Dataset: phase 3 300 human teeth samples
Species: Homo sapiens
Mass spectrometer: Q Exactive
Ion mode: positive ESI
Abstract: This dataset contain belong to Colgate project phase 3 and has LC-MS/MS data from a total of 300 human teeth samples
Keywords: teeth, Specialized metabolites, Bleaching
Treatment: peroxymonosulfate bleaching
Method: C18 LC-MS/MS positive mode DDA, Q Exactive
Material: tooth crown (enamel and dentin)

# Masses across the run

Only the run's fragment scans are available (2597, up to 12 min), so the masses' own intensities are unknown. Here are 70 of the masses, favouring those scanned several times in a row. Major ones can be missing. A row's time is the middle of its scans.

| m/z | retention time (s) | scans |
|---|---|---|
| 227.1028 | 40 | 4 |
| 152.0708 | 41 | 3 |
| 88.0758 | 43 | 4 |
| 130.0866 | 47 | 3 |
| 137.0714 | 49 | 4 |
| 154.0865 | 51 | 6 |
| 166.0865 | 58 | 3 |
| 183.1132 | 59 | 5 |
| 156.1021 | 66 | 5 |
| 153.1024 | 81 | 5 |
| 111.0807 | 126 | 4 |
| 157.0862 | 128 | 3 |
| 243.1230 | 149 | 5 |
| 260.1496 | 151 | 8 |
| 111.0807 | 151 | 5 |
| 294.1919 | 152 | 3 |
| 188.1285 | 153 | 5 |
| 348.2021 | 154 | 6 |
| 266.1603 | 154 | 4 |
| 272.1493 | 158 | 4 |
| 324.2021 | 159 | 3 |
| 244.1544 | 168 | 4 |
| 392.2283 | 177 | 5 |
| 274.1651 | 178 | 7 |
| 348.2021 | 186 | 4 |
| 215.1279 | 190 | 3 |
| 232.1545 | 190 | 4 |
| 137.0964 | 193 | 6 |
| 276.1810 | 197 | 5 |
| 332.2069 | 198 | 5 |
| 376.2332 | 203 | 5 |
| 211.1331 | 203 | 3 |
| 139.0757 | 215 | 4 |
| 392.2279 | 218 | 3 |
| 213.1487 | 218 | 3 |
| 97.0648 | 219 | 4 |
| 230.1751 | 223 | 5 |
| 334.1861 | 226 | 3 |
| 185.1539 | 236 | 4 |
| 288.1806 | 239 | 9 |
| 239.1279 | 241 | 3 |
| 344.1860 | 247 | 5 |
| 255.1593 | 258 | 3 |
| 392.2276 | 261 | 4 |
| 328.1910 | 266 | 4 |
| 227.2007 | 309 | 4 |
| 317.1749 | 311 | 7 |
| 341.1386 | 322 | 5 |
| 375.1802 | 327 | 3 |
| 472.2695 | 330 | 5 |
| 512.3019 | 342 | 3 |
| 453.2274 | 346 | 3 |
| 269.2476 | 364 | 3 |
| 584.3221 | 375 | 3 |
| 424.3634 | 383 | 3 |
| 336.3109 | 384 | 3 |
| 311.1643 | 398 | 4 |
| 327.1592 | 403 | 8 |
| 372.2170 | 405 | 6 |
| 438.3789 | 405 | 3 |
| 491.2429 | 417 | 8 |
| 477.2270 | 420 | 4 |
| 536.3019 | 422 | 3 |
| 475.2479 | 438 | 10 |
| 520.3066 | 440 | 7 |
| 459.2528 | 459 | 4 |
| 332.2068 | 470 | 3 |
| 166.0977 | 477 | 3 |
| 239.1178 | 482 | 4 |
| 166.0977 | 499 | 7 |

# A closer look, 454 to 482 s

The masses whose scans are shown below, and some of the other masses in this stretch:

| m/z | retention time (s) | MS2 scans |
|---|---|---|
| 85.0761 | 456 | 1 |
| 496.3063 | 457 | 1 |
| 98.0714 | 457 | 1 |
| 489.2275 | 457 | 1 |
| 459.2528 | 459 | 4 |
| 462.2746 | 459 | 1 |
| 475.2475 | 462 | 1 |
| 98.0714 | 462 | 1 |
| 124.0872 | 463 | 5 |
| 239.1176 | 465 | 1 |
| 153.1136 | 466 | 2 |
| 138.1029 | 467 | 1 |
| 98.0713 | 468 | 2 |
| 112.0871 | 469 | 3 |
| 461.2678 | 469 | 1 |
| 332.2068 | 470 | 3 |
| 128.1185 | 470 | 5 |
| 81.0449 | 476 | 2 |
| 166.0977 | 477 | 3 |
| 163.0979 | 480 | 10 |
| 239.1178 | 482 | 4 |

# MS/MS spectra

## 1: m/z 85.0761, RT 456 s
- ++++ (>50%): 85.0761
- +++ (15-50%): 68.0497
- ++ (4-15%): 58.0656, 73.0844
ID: Ion C4H9N2+, likely [M+H]+ of C4H8N2; structure open. Confidence 0.93.
Peak assignments:
  85.0761 C4H9N2+ (precursor)
  68.0497 C4H6N+ loss of NH3
  58.0656 C3H8N+ loss of HCN

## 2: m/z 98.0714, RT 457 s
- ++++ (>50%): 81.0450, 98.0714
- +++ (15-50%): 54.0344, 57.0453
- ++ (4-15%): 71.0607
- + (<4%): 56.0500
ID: The ion is C4H8N3+. Confidence 1.00.
Peak assignments:
  98.0714 C4H8N3+ (precursor)
  81.0450 C4H5N2+ loss of NH3
  71.0607 C3H7N2+ loss of HCN
  57.0453 C2H5N2+ loss of C2H3N
  54.0344 C3H4N+ loss of CH4N2

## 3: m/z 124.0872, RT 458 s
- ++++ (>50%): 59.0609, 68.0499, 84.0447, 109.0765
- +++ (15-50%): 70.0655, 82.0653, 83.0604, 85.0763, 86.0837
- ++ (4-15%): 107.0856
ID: The ion is C6H10N3+. Confidence 0.94.
Peak assignments:
  85.0763 C4H9N2+ loss of C2HN
  83.0604 C4H7N2+ loss of C2H3N
  82.0653 C5H8N+ loss of CH2N2
  70.0655 C4H8N+ loss of C2H2N2
  68.0499 C4H6N+ loss of C2H4N2
  59.0609 C2H7N2+ loss of C4H3N

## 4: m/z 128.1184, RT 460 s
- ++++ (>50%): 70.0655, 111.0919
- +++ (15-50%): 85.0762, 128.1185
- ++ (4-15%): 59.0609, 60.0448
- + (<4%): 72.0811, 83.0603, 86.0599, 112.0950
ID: The ion is C6H14N3+. Confidence 1.00.
Possible structures for C6H13N3 [M+H]+ (probability):
  2-(2-methyl-4,5-dihydroimidazol-1-yl)ethanamine, CC1=NCCN1CCN, p=10%
  not listed, p=90%
Peak assignments:
  128.1185 C6H14N3+ (precursor)
  111.0919 C6H11N2+ loss of NH3
  85.0762 C4H9N2+ loss of C2H5N
  70.0655 C4H8N+ loss of C2H6N2
  59.0609 C2H7N2+ loss of C4H7N

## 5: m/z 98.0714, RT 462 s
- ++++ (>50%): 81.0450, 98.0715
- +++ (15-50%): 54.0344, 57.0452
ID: The ion is C4H8N3+. Confidence 1.00.
Peak assignments:
  98.0715 C4H8N3+ (precursor)
  81.0450 C4H5N2+ loss of NH3
  57.0452 C2H5N2+ loss of C2H3N
  54.0344 C3H4N+ loss of CH4N2

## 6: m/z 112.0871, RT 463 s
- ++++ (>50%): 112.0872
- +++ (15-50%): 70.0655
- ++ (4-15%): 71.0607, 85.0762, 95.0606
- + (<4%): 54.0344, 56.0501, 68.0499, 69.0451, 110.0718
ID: The ion is C5H10N3+. Confidence 1.00.
Peak assignments:
  112.0872 C5H10N3+ (precursor)
  95.0606 C5H7N2+ loss of NH3
  85.0762 C4H9N2+ loss of HCN
  71.0607 C3H7N2+ loss of C2H3N
  70.0655 C4H8N+ loss of CH2N2
  69.0451 C3H5N2+ loss of C2H5N
  68.0499 C4H6N+ loss of CH4N2
  56.0501 C3H6N+ loss of C2H4N2
  54.0344 C3H4N+ loss of C2H6N2

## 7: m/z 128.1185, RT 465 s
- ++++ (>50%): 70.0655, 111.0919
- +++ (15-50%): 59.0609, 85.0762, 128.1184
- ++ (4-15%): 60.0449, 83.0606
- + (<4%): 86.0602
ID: The ion is C6H14N3+. Confidence 1.00.
Possible structures for C6H13N3 [M+H]+ (probability):
  2-(2-methyl-4,5-dihydroimidazol-1-yl)ethanamine, CC1=NCCN1CCN, p=10%
  not listed, p=90%
Peak assignments:
  128.1184 C6H14N3+ (precursor)
  111.0919 C6H11N2+ loss of NH3
  85.0762 C4H9N2+ loss of C2H5N
  83.0606 C4H7N2+ loss of C2H7N
  70.0655 C4H8N+ loss of C2H6N2
  59.0609 C2H7N2+ loss of C4H7N

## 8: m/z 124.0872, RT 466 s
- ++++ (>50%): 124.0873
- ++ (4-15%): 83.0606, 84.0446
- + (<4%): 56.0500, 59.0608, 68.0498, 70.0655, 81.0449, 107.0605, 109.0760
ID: The ion is C6H10N3+. Confidence 0.96.
Peak assignments:
  124.0873 C6H10N3+ (precursor)
  107.0605 C6H7N2+ loss of NH3
  83.0606 C4H7N2+ loss of C2H3N
  81.0449 C4H5N2+ loss of C2H5N
  70.0655 C4H8N+ loss of C2H2N2
  68.0498 C4H6N+ loss of C2H4N2
  59.0608 C2H7N2+ loss of C4H3N
  56.0500 C3H6N+ loss of C3H4N2

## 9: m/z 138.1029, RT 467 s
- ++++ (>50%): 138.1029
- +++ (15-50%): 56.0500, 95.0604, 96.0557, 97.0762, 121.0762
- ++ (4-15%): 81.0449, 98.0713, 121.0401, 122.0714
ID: The ion is C7H12N3+. Confidence 0.99.
Peak assignments:
  138.1029 C7H12N3+ (precursor)
  122.0714 C6H8N3+ loss of CH4
  121.0762 C7H9N2+ loss of NH3
  98.0713 C4H8N3+ loss of C3H4
  97.0762 C5H9N2+ loss of C2H3N
  96.0557 C4H6N3+ loss of C3H6
  95.0604 C5H7N2+ loss of C2H5N
  81.0449 C4H5N2+ loss of C3H7N
  56.0500 C3H6N+ loss of C4H6N2

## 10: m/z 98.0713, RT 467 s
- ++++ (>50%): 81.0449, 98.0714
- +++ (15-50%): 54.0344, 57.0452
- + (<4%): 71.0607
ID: The ion is C4H8N3+. Confidence 1.00.
Peak assignments:
  98.0714 C4H8N3+ (precursor)
  81.0449 C4H5N2+ loss of NH3
  57.0452 C2H5N2+ loss of C2H3N
  54.0344 C3H4N+ loss of CH4N2

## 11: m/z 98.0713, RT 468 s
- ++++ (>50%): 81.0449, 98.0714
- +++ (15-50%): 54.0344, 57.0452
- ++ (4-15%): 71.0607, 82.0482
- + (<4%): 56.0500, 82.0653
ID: The ion is C4H8N3+. Confidence 1.00.
Peak assignments:
  98.0714 C4H8N3+ (precursor)
  81.0449 C4H5N2+ loss of NH3
  71.0607 C3H7N2+ loss of HCN
  57.0452 C2H5N2+ loss of C2H3N
  54.0344 C3H4N+ loss of CH4N2

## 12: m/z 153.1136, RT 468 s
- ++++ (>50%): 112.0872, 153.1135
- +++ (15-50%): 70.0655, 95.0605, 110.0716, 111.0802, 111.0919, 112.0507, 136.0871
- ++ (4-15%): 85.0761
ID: The ion is C7H13N4+. Confidence 0.98.
Peak assignments:
  153.1135 C7H13N4+ (precursor)
  136.0871 C7H10N3+ loss of NH3
  112.0872 C5H10N3+ loss of C2H3N
  111.0919 C6H11N2+ loss of CH2N2
  110.0716 C5H8N3+ loss of C2H5N
  95.0605 C5H7N2+ loss of C2H6N2
  85.0761 C4H9N2+ loss of C3H4N2
  70.0655 C4H8N+ loss of C3H5N3

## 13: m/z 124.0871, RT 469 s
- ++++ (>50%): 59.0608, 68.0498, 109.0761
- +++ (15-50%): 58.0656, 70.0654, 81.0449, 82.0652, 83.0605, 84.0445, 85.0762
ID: The ion is C6H10N3+. Confidence 0.94.
Peak assignments:
  85.0762 C4H9N2+ loss of C2HN
  83.0605 C4H7N2+ loss of C2H3N
  82.0652 C5H8N+ loss of CH2N2
  81.0449 C4H5N2+ loss of C2H5N
  70.0654 C4H8N+ loss of C2H2N2
  68.0498 C4H6N+ loss of C2H4N2
  59.0608 C2H7N2+ loss of C4H3N
  58.0656 C3H8N+ loss of C3H2N2

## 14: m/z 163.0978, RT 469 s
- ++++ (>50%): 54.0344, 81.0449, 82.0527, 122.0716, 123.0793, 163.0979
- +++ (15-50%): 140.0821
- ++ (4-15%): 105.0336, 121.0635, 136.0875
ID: The ion is C8H11N4+. Confidence 1.00.
Peak assignments:
  163.0979 C8H11N4+ (precursor)
  136.0875 C7H10N3+ loss of HCN
  122.0716 C6H8N3+ loss of C2H3N
  81.0449 C4H5N2+ loss of C4H6N2
  54.0344 C3H4N+ loss of C5H7N3

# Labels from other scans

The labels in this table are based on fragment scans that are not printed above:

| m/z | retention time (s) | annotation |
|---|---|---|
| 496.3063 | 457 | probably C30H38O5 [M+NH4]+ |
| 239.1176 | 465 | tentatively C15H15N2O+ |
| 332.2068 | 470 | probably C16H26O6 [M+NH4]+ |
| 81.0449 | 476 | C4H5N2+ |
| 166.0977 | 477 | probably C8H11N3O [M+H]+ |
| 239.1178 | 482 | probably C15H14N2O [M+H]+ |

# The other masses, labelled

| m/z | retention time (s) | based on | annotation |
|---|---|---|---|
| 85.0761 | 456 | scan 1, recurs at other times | probably C4H8N2 [M+H]+ (perhaps background, or a peak's tail) |
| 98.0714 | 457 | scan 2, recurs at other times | C4H8N3+ (perhaps background, or a peak's tail) |
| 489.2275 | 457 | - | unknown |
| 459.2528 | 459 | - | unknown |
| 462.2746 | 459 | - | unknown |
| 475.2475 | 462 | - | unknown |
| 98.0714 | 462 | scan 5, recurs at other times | C4H8N3+ (perhaps background, or a peak's tail) |
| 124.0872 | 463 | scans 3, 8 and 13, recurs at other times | C6H10N3+ (perhaps background, or a peak's tail) |
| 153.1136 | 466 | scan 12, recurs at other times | C7H13N4+ (perhaps background, or a peak's tail) |
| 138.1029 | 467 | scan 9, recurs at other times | C7H12N3+ (perhaps background, or a peak's tail) |
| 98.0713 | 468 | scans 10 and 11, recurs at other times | C4H8N3+ (perhaps background, or a peak's tail) |
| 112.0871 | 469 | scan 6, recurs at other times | C5H10N3+ (perhaps background, or a peak's tail) |
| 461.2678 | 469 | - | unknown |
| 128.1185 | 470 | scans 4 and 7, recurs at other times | C6H14N3+ (perhaps background, or a peak's tail) |
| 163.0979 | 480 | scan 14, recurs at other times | C8H11N4+ (perhaps background, or a peak's tail) |